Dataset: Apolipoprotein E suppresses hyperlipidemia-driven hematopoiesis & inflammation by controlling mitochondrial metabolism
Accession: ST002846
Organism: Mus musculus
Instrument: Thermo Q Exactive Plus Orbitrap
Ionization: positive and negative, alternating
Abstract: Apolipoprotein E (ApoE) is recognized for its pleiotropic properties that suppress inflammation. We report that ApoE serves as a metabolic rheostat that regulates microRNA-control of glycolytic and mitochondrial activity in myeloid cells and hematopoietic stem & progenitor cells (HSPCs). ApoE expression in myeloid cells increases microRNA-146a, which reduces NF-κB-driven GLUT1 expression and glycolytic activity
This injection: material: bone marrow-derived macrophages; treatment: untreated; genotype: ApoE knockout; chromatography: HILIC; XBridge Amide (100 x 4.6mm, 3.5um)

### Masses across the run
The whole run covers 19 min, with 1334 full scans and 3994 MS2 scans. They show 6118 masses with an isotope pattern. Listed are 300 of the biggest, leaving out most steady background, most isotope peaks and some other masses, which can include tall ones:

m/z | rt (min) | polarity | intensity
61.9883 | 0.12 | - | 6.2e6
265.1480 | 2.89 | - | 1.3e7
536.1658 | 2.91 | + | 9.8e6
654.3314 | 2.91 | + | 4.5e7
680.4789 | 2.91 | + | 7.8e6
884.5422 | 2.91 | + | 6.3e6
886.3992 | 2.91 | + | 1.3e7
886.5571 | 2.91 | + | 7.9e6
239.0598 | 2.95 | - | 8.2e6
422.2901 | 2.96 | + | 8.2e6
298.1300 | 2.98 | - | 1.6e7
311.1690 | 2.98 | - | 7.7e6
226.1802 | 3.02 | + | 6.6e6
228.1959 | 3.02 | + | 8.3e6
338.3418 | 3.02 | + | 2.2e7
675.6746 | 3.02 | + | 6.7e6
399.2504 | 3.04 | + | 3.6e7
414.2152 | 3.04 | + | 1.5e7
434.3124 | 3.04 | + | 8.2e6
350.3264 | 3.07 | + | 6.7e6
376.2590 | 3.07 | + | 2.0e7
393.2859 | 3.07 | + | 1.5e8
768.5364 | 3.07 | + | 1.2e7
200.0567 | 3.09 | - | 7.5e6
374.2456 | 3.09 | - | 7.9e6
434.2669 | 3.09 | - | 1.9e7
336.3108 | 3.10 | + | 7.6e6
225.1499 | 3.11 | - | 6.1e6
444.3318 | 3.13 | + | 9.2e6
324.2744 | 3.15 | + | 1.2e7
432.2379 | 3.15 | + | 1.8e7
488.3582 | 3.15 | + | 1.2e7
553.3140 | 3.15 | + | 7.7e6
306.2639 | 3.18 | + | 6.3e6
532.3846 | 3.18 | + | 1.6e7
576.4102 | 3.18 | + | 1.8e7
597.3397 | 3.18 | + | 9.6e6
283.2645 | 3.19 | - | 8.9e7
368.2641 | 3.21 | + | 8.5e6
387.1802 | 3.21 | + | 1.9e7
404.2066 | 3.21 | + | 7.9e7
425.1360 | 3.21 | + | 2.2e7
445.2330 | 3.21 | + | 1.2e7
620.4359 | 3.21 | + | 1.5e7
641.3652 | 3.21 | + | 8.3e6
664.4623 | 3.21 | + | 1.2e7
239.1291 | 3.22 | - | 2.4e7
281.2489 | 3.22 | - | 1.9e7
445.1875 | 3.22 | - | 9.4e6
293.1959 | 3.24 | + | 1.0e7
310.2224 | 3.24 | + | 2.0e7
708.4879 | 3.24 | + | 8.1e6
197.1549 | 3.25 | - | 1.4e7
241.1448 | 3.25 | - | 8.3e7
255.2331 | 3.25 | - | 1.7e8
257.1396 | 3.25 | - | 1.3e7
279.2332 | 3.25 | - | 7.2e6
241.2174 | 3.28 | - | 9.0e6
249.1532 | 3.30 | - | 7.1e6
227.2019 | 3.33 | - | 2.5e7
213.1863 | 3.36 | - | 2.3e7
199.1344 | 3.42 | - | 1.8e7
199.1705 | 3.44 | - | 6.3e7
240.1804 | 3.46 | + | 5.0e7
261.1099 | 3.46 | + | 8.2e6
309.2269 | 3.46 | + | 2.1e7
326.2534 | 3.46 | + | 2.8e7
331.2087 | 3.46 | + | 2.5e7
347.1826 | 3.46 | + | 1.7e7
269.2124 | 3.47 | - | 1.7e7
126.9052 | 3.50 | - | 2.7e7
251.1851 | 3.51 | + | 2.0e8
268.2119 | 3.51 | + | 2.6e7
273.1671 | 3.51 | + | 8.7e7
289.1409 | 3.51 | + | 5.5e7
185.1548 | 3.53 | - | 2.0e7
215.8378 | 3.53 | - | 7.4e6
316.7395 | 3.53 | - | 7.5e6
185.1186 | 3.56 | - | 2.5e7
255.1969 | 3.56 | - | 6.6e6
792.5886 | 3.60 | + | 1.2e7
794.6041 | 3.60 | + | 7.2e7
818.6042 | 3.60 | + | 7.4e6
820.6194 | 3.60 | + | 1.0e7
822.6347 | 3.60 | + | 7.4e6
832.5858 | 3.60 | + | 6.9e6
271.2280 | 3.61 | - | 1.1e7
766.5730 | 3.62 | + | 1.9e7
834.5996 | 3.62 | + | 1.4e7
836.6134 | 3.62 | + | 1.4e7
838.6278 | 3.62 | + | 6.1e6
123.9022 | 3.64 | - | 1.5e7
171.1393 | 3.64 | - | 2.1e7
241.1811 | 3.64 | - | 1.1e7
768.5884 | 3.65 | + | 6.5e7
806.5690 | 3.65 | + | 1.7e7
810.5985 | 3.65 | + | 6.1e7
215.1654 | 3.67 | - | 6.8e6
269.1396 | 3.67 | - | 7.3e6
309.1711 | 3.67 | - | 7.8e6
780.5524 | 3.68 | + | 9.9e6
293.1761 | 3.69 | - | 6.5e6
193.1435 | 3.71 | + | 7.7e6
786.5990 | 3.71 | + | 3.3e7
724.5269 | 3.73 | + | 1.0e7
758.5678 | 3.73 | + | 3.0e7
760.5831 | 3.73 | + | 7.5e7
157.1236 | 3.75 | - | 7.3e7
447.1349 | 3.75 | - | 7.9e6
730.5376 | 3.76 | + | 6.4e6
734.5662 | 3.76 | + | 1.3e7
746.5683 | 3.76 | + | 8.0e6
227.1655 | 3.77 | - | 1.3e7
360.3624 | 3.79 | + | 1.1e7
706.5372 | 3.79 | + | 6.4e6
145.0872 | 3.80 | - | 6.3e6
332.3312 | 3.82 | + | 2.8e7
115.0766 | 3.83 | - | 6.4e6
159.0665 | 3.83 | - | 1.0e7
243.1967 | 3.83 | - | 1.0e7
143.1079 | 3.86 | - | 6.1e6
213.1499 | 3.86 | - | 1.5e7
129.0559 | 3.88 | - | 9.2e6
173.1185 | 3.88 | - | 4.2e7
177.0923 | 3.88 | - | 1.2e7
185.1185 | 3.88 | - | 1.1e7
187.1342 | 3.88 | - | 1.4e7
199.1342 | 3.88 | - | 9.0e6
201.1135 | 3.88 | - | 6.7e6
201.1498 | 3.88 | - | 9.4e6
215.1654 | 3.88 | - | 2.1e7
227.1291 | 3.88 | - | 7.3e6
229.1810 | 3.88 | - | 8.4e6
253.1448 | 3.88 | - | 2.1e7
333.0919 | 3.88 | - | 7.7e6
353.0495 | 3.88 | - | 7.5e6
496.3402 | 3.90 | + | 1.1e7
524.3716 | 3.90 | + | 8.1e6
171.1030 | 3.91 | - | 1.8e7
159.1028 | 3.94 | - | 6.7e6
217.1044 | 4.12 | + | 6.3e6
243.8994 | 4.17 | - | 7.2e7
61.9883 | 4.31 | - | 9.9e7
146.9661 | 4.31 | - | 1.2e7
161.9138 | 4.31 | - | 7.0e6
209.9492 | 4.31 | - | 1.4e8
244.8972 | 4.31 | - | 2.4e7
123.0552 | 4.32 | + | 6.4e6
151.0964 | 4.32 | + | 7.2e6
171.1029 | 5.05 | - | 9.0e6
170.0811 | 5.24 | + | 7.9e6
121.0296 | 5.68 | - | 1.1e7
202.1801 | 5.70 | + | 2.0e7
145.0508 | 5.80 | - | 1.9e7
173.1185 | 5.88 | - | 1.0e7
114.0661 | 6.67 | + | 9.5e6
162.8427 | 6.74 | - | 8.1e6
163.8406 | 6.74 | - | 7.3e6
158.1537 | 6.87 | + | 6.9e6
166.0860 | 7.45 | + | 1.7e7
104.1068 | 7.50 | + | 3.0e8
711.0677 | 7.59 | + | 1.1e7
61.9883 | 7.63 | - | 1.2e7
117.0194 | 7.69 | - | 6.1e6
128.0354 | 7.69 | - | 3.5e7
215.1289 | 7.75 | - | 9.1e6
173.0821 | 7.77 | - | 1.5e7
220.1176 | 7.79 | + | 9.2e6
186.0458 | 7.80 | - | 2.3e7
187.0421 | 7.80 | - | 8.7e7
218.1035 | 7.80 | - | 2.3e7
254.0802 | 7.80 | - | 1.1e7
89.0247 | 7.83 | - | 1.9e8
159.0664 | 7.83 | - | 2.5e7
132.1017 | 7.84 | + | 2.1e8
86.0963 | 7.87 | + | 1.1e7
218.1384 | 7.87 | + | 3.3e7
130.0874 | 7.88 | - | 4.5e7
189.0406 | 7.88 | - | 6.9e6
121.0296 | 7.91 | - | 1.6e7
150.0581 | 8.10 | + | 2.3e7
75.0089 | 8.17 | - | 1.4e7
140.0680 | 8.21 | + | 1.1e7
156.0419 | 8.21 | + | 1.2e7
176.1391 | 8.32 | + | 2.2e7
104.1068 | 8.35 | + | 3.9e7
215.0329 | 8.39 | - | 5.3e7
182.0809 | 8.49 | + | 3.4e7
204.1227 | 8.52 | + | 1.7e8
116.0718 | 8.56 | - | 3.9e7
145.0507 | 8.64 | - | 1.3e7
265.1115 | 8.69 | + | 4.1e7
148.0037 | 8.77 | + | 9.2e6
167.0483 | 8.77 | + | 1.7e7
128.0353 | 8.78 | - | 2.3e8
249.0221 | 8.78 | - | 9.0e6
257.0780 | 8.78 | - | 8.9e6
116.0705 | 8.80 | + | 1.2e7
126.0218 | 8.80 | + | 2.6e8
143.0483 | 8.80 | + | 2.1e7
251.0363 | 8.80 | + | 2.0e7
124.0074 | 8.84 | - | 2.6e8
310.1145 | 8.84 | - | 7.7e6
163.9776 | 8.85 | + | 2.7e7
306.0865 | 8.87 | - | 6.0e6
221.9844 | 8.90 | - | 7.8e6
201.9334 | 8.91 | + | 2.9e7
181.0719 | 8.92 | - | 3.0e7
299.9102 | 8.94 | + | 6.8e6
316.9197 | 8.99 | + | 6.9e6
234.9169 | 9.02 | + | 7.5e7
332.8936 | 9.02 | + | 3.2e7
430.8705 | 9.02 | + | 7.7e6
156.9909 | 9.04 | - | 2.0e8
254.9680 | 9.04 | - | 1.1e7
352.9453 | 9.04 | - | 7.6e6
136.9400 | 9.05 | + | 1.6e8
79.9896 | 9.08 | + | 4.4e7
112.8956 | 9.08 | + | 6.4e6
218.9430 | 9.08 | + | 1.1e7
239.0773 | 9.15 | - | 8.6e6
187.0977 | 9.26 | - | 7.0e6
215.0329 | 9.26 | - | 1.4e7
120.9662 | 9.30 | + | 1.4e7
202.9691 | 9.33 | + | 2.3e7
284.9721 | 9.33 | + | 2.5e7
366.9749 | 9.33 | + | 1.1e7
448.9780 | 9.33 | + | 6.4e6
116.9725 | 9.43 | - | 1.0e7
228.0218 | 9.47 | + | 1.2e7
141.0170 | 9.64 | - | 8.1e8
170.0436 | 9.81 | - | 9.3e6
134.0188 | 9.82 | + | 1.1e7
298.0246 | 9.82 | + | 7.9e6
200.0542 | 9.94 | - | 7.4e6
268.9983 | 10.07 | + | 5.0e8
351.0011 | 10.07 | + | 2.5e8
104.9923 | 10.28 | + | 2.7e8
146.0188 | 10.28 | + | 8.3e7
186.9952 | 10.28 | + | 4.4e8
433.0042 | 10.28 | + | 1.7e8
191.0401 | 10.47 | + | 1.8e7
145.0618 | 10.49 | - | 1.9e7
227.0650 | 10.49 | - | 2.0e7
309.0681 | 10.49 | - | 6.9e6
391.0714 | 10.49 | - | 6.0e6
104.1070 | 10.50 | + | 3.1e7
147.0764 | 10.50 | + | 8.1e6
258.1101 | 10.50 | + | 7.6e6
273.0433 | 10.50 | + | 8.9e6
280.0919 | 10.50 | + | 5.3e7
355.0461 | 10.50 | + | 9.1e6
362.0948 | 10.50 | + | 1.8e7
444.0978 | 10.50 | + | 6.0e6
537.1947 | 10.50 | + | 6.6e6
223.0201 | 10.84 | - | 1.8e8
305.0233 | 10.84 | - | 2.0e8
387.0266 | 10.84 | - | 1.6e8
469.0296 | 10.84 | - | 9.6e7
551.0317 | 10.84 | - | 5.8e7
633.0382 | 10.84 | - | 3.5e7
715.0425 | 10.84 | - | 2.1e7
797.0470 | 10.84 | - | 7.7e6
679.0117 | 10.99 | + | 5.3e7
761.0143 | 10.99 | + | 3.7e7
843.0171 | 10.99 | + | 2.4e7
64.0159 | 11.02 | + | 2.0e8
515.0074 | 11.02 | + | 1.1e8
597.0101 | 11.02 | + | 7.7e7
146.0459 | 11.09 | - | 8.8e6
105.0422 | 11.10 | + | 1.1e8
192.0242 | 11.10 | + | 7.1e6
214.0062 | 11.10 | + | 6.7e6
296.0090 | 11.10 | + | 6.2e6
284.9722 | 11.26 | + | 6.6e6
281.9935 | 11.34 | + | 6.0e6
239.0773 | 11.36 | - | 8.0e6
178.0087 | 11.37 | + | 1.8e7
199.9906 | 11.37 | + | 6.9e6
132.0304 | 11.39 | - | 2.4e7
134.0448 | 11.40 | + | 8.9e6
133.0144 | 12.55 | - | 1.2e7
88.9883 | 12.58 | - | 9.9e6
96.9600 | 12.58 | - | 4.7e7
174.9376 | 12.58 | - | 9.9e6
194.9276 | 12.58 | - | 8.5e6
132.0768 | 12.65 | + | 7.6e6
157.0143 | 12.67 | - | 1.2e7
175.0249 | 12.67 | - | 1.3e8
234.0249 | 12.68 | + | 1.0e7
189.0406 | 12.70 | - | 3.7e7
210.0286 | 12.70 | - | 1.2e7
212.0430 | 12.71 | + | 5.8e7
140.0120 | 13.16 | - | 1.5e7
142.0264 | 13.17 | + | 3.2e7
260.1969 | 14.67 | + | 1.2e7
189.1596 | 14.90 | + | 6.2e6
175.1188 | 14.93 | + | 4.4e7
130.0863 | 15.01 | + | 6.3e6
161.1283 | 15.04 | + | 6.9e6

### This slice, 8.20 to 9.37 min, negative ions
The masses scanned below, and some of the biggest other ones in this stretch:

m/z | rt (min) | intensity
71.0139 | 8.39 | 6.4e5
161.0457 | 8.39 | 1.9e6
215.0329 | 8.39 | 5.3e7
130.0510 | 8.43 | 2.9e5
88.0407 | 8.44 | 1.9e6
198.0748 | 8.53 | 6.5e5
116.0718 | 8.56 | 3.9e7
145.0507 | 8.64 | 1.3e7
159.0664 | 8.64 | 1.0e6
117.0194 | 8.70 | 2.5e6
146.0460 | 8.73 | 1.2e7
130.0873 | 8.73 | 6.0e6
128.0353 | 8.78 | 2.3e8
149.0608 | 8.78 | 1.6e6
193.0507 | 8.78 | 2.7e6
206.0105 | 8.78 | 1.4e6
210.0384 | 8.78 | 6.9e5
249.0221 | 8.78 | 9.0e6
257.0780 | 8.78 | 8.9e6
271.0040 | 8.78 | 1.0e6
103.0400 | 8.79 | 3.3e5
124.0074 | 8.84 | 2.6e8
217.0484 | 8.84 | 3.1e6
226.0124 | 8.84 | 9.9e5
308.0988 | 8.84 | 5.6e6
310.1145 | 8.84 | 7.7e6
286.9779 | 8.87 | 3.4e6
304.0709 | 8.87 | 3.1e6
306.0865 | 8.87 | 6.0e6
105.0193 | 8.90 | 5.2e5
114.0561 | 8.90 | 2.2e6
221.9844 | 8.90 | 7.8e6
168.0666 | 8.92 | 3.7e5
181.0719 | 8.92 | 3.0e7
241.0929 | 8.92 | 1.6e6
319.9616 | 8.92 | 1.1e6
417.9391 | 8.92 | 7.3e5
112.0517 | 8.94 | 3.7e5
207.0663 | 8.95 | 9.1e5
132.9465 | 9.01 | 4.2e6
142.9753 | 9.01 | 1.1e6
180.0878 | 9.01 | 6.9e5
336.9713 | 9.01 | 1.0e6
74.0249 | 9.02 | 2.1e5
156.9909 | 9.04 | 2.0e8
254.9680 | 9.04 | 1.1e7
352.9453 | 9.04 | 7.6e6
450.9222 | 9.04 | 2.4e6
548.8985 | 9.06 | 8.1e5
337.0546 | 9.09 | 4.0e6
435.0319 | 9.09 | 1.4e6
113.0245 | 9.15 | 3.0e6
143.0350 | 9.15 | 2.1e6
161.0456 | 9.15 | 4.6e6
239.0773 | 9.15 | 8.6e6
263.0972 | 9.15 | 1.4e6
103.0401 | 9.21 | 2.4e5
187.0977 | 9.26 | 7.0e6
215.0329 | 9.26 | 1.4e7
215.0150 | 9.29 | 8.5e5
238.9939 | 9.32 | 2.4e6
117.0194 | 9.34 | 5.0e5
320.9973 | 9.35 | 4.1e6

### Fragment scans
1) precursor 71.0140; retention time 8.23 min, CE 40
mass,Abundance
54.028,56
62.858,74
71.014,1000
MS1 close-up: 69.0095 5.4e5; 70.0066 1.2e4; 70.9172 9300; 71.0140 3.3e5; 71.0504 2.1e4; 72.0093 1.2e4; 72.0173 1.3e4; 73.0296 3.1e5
Composition C3H3O2-; not identified further. This ion alone may not settle the call.

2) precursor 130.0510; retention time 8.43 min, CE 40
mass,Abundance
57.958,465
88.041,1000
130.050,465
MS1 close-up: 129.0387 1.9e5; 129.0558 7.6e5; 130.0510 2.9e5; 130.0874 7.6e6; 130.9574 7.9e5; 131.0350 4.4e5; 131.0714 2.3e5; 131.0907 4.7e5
Composition C5H8NO3-; not identified further. (p = 0.98) Class: Carboxylic acids and derivatives. This scan alone may not settle the call. The spectrum may be mixed.
Fragment ions:
  88.041 C3H6NO2- (loss of C2H2O)
  130.050 C5H8NO3- (precursor)

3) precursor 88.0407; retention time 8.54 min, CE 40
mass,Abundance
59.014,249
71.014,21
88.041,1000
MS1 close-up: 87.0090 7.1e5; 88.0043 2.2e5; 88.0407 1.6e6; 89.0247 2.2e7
Tentatively beta-Alanine, NCCC(=O)O (C3H7NO2, [M-H]-). (p = 0.58). Class: Carboxylic acids and derivatives.
Fragment ions:
  59.014 C2H3O2- (loss of CH3N)
  71.014 C3H3O2- (loss of NH3)
  88.041 C3H6NO2- (precursor)
Chance of each structure for C3H7NO2 [M-H]-:
  beta-Alanine, NCCC(=O)O 58%
  3-aminoprop-1-ene-1,2-diol, NCC(O)=CO 3%
  other 39%

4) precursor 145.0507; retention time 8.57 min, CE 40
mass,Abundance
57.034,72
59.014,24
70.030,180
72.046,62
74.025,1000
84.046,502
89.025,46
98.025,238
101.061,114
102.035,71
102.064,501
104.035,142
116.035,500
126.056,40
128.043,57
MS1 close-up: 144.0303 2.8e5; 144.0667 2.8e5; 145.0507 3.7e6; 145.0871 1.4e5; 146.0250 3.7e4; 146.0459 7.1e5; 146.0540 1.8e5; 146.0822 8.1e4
Composition C6H9O4-; not identified further. Some main peaks are unassigned, so the spectrum may be mixed.

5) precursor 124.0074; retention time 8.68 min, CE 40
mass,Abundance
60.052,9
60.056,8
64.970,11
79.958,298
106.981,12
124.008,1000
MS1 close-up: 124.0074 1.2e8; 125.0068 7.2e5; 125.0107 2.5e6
Taurine, NCCS(=O)(=O)O; C2H7NO3S, [M-H]-. No standard was run. (p = 0.97). Class: Organic sulfonic acids and derivatives.
Fragment ions:
  106.981 C2H3O3S- (loss of NH3)
  124.008 C2H6NO3S- (precursor)
Chance of each structure for C2H7NO3S [M-H]-:
  Taurine, NCCS(=O)(=O)O 97%
  other 3%

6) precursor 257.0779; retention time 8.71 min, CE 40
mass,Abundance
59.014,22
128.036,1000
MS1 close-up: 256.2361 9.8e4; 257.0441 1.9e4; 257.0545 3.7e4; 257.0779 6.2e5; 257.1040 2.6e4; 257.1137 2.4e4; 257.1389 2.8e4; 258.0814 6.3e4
Composition C10H13N2O6-; not identified further. (p = 1.00).
Fragment ions:
  128.036 C5H6NO3-

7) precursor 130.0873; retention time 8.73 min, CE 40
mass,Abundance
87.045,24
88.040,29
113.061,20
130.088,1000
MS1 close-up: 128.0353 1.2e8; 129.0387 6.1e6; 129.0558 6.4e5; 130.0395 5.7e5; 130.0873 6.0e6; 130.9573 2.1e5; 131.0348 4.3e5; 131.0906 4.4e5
Composition C6H12NO2-; not identified further. (p = 1.00).
Fragment ions:
  87.045 C4H7O2- (loss of C2H5N)
  88.040 C3H6NO2- (loss of C3H6)
  113.061 C6H9O2- (loss of NH3)
  130.088 C6H12NO2- (precursor)

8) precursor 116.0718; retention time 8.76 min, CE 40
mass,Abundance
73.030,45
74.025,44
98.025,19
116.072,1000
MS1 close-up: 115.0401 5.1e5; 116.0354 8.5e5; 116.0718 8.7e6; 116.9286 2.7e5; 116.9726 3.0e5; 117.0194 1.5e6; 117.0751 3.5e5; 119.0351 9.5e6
Composition C5H10NO2-; not identified further. (p = 1.00). Class: Carboxylic acids and derivatives.
Fragment ions:
  73.030 C3H5O2- (loss of C2H5N)
  74.025 C2H4NO2- (loss of C3H6)
  116.072 C5H10NO2- (precursor)

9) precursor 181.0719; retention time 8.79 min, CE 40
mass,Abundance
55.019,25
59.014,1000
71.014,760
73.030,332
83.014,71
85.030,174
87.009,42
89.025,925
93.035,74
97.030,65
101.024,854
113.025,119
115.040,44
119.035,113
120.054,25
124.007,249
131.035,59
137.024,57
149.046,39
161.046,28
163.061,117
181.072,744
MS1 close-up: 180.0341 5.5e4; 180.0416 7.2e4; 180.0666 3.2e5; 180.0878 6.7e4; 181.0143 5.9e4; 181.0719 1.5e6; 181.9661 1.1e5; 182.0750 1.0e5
Tentative: Mannitol (C6H14O6, [M-H]-), OCC(O)C(O)C(O)C(O)CO, or a close isomer. Isomers are not excluded. Compound class: Organic oxygen compounds / Organooxygen compounds.
Fragment ions:
  55.019 C3H3O-
  59.014 C2H3O2-
  71.014 C3H3O2-
  73.030 C3H5O2-
  83.014 C4H3O2-
  85.030 C4H5O2-
  87.009 C3H3O3-
  89.025 C3H5O3- (loss of C3H8O3)
  97.030 C5H5O2-
  101.024 C4H5O3-
  113.025 C5H5O3-
  115.040 C5H7O3-
  119.035 C4H7O4- (loss of C2H6O2)
  131.035 C5H7O4-
  149.046 C5H9O5- (loss of CH4O)
  163.061 C6H11O5- (loss of H2O)
  181.072 C6H13O6- (precursor)

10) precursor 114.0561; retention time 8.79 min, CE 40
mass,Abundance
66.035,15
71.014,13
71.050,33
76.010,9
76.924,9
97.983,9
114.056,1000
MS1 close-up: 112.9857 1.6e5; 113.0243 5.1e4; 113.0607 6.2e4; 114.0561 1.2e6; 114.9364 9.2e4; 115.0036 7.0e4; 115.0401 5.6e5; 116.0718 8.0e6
C5H8NO2-; most likely C5H9NO2 as [M-H]-. No structure assigned. (p = 0.93).
Fragment ions:
  66.035 C4H4N- (loss of CH4O2)
  71.014 C3H3O2- (loss of C2H5N)
  71.050 C4H7O- (loss of HNCO)
  114.056 C5H8NO2- (precursor)
Chance of each structure for C5H9NO2 [M-H]-:
  3-aminocyclobutane-1-carboxylic acid, NC1CC(C(=O)O)C1 10%
  4-methylazetidine-2-carboxylic acid, CC1CC(C(=O)O)N1 5%
  other 85%

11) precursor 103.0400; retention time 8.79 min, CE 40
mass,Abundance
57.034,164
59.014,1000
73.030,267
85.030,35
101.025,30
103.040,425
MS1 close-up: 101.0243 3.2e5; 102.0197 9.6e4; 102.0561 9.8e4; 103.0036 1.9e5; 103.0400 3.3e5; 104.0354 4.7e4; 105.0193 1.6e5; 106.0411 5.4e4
Composition C4H7O3-; not identified further. (p = 1.00).
Fragment ions:
  57.034 C3H5O- (loss of CH2O2)
  59.014 C2H3O2- (loss of C2H4O)
  73.030 C3H5O2- (loss of CH2O)
  103.040 C4H7O3- (precursor)

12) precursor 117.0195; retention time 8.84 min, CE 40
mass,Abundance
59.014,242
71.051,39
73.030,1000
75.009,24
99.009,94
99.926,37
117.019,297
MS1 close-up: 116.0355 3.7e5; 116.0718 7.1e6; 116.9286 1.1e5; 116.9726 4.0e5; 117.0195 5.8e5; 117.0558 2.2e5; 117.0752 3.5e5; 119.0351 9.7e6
Composition C4H5O4-; not identified further. (p = 1.00).
Fragment ions:
  59.014 C2H3O2- (loss of C2H2O2)
  73.030 C3H5O2- (loss of CO2)
  99.009 C4H3O3- (loss of H2O)
  117.019 C4H5O4- (precursor)

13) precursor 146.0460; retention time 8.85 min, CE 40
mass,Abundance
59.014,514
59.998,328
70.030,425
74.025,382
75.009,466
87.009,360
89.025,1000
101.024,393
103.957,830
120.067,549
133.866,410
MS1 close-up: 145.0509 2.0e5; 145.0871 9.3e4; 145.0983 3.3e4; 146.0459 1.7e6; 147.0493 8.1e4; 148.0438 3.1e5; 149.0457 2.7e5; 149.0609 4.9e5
Composition C5H8NO4-; not identified further. (p = 0.99).
Fragment ions:
  59.014 C2H3O2- (loss of C3H5NO2)
  70.030 C3H4NO- (loss of C2H4O3)
  74.025 C2H4NO2- (loss of C3H4O2)
  75.009 C2H3O3- (loss of C3H5NO)
  87.009 C3H3O3- (loss of C2H5NO)
  89.025 C3H5O3- (loss of C2H3NO)
  101.024 C4H5O3- (loss of CH3NO)

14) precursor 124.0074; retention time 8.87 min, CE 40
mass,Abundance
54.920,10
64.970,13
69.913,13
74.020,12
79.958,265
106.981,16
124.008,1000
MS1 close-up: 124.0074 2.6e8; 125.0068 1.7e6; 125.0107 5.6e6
Taurine, NCCS(=O)(=O)O; C2H7NO3S, [M-H]-. No standard was run. (p = 0.96). Class: Organic sulfonic acids and derivatives.
Fragment ions:
  64.970 HO2S- (loss of C2H5NO)
  106.981 C2H3O3S- (loss of NH3)
  124.008 C2H6NO3S- (precursor)
Chance of each structure for C2H7NO3S [M-H]-:
  Taurine, NCCS(=O)(=O)O 96%
  other 4%

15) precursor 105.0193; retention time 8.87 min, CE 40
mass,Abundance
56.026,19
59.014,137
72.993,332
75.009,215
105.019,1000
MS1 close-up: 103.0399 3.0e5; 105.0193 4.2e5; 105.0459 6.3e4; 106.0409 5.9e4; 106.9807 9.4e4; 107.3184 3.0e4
Composition C3H5O4-; not identified further. (p = 1.00).
Fragment ions:
  59.014 C2H3O2- (loss of CH2O2)
  72.993 C2HO3- (loss of CH4O)
  75.009 C2H3O3- (loss of CH2O)
  105.019 C3H5O4- (precursor)

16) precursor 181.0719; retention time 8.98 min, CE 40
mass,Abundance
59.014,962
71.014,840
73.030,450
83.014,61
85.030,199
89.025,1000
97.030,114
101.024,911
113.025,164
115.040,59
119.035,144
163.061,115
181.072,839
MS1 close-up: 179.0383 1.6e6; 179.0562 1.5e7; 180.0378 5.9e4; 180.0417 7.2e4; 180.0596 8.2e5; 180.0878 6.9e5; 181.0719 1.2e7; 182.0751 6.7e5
[M-H]- of C6H14O6. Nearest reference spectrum Mannitol, C(O)C(O)C(O)C(O)C(O)CO; the fit is partial, so an isomer is as likely. Regioisomers cannot be ruled out by MS2. (Organic oxygen compounds > Organooxygen compounds).
Fragment ions:
  59.014 C2H3O2-
  71.014 C3H3O2-
  73.030 C3H5O2-
  83.014 C4H3O2-
  85.030 C4H5O2-
  89.025 C3H5O3- (loss of C3H8O3)
  97.030 C5H5O2-
  101.024 C4H5O3-
  113.025 C5H5O3-
  115.040 C5H7O3-
  119.035 C4H7O4- (loss of C2H6O2)
  163.061 C6H11O5- (loss of H2O)
  181.072 C6H13O6- (precursor)

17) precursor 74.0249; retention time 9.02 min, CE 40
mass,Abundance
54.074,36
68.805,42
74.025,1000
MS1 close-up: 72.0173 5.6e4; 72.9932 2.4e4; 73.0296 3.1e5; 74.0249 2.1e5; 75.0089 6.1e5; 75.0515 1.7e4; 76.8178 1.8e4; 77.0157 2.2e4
Composition C2H4NO2-; not identified further. May be an in-source fragment.

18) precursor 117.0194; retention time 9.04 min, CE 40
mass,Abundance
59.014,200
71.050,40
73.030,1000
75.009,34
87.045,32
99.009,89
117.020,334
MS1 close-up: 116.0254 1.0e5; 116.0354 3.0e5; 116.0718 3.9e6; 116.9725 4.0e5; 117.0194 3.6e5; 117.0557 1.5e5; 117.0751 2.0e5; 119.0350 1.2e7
Composition C4H5O4-; not identified further. (p = 1.00).
Fragment ions:
  59.014 C2H3O2- (loss of C2H2O2)
  73.030 C3H5O2- (loss of CO2)
  99.009 C4H3O3- (loss of H2O)
  117.020 C4H5O4- (precursor)

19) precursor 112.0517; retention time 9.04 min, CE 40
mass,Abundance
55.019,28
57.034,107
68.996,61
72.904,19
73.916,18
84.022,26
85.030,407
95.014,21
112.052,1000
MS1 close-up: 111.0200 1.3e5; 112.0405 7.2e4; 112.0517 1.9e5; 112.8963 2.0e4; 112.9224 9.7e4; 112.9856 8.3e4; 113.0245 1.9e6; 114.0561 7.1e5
C4H6N3O-; most likely C4H7N3O as [M-H]-. No structure assigned.

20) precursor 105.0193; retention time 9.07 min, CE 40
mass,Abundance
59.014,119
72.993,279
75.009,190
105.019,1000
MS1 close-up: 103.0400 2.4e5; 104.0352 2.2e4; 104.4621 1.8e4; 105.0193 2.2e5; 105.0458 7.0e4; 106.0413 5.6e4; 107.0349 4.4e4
Composition C3H5O4-; not identified further. (p = 1.00).
Fragment ions:
  59.014 C2H3O2- (loss of CH2O2)
  72.993 C2HO3- (loss of CH4O)
  75.009 C2H3O3- (loss of CH2O)
  105.019 C3H5O4- (precursor)

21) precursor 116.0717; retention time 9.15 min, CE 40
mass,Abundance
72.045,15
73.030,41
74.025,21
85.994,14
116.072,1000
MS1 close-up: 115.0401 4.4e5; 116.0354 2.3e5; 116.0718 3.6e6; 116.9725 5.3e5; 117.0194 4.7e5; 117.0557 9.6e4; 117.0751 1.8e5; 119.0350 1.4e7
Composition C5H10NO2-; not identified further. (p = 1.00).
Fragment ions:
  72.045 C3H6NO- (loss of C2H4O)
  73.030 C3H5O2- (loss of C2H5N)
  74.025 C2H4NO2- (loss of C3H6)
  116.072 C5H10NO2- (precursor)

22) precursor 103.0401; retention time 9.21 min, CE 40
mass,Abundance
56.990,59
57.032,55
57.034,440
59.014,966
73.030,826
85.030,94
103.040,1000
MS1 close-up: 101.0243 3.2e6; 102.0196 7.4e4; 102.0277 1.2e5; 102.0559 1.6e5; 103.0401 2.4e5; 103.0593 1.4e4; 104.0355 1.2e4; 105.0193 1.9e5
Composition C4H7O3-; not identified further. (p = 1.00).
Fragment ions:
  57.034 C3H5O- (loss of CH2O2)
  59.014 C2H3O2- (loss of C2H4O)
  73.030 C3H5O2- (loss of CH2O)
  85.030 C4H5O2- (loss of H2O)
  103.040 C4H7O3- (precursor)

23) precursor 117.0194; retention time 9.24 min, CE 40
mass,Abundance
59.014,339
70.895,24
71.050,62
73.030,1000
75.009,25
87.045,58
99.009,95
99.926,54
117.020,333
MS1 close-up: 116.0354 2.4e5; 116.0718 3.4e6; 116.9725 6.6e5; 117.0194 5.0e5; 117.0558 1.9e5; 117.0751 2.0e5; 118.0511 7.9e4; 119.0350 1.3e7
Composition C4H5O4-; not identified further. (p = 1.00).
Fragment ions:
  59.014 C2H3O2- (loss of C2H2O2)
  73.030 C3H5O2- (loss of CO2)
  99.009 C4H3O3- (loss of H2O)
  117.020 C4H5O4- (precursor)

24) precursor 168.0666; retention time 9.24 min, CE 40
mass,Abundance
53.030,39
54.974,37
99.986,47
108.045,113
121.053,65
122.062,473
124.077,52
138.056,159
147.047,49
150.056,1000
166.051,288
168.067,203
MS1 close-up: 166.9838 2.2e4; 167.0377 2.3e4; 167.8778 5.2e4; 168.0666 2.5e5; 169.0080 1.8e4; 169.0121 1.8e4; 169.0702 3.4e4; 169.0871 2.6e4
[M-H]- of pyridoxine (C8H11NO3); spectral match. Cc1ncc(CO)c(CO)c1O. Class: Pyridines and derivatives.
Fragment ions:
  108.045 C6H6NO- (loss of C2H4O2)
  122.062 C7H8NO- (loss of CH2O2)
  138.056 C7H8NO2- (loss of CH2O)
  150.056 C8H8NO2- (loss of H2O)
  168.067 C8H10NO3- (precursor)

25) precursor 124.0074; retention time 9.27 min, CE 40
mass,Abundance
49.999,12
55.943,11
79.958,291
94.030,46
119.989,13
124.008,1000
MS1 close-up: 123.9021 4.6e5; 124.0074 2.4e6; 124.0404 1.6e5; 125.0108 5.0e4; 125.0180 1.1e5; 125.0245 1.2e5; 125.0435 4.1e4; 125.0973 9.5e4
C2H6NO3S-; most likely C2H7NO3S as [M-H]-. No structure assigned. (p = 0.94).
Chance of each structure for C2H7NO3S [M-H]-:
  Taurine, NCCS(=O)(=O)O 48%
  dimethylsulfamic acid, CN(C)S(=O)(=O)O 4%
  other 48%

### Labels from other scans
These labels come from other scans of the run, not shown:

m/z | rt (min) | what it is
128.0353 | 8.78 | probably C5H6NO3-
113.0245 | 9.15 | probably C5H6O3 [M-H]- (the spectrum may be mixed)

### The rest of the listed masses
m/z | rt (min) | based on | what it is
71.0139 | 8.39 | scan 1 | probably C3H3O2-
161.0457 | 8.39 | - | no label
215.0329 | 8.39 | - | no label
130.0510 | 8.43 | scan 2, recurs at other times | probably C5H8NO3- (the spectrum may be mixed) (perhaps background, or a peak's tail)
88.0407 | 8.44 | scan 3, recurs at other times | tentatively beta-Alanine, C3H7NO2 [M-H]- (perhaps background, or a peak's tail)
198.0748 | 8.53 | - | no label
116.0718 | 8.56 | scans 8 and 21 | C5H10NO2-
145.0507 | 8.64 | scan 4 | probably C6H9O4- (the spectrum may be mixed)
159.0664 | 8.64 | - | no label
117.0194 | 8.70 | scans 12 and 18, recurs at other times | C4H5O4- (perhaps background, or a peak's tail)
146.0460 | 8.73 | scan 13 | C5H8NO4-
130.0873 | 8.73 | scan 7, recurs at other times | C6H12NO2- (perhaps background, or a peak's tail)
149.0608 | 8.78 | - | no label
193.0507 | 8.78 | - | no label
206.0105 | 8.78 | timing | probably [M-H+CH3COONa]- of the molecule that gives 124.0074 (Taurine)
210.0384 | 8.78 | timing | probably [M-H+CH3COONa]- of the molecule that gives 128.0353 (C5H7NO3)
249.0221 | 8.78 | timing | probably [2M-H]- of the molecule that gives 124.0074 (Taurine)
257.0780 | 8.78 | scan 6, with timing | probably [2M-H]- of the molecule that gives 128.0353 (C5H7NO3)
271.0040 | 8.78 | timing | probably [2M+Na-2H]- of the molecule that gives 124.0074 (Taurine)
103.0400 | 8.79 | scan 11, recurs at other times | C4H7O3- (perhaps background, or a peak's tail)
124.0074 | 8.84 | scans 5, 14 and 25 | Taurine, C2H7NO3S [M-H]-
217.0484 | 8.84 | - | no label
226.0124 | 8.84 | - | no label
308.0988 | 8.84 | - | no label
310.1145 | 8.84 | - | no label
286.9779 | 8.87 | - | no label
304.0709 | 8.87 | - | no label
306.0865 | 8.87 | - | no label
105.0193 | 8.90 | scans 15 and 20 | C3H5O4-
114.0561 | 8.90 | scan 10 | probably C5H9NO2 [M-H]-
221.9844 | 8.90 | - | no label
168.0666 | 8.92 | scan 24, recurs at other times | putatively pyridoxine, C8H11NO3 [M-H]- (perhaps background, or a peak's tail)
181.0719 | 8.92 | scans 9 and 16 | tentatively Mannitol or an isomer, C6H14O6 [M-H]-
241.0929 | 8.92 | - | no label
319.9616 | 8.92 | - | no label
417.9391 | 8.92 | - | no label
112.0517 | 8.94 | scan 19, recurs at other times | probably C4H7N3O [M-H]- (perhaps background, or a peak's tail)
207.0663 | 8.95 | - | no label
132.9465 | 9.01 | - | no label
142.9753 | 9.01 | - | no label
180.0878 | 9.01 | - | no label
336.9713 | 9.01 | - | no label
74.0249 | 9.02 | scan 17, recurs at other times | probably C2H4NO2- (perhaps background, or a peak's tail)
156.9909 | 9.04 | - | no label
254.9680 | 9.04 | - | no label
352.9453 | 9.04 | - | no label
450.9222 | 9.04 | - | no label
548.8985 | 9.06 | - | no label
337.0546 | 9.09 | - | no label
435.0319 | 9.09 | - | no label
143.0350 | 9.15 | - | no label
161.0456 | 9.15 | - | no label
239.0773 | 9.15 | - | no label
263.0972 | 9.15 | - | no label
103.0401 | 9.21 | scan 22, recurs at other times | C4H7O3- (perhaps background, or a peak's tail)
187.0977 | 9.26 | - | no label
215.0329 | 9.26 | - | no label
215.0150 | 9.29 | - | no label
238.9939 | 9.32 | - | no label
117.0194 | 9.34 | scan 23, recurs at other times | C4H5O4- (perhaps background, or a peak's tail)
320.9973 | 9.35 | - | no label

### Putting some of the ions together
- At 8.78 min, 3 masses probably come from one molecule, C5H7NO3: 128.0353 [M-H]-, 210.0384 [M-H+CH3COONa]- and 257.0780 [2M-H]-.
- At 8.84 min, 4 masses probably come from one molecule, Taurine (C2H7NO3S): 124.0074 [M-H]-, 206.0105 [M-H+CH3COONa]-, 249.0221 [2M-H]- and 271.0040 [2M+Na-2H]-.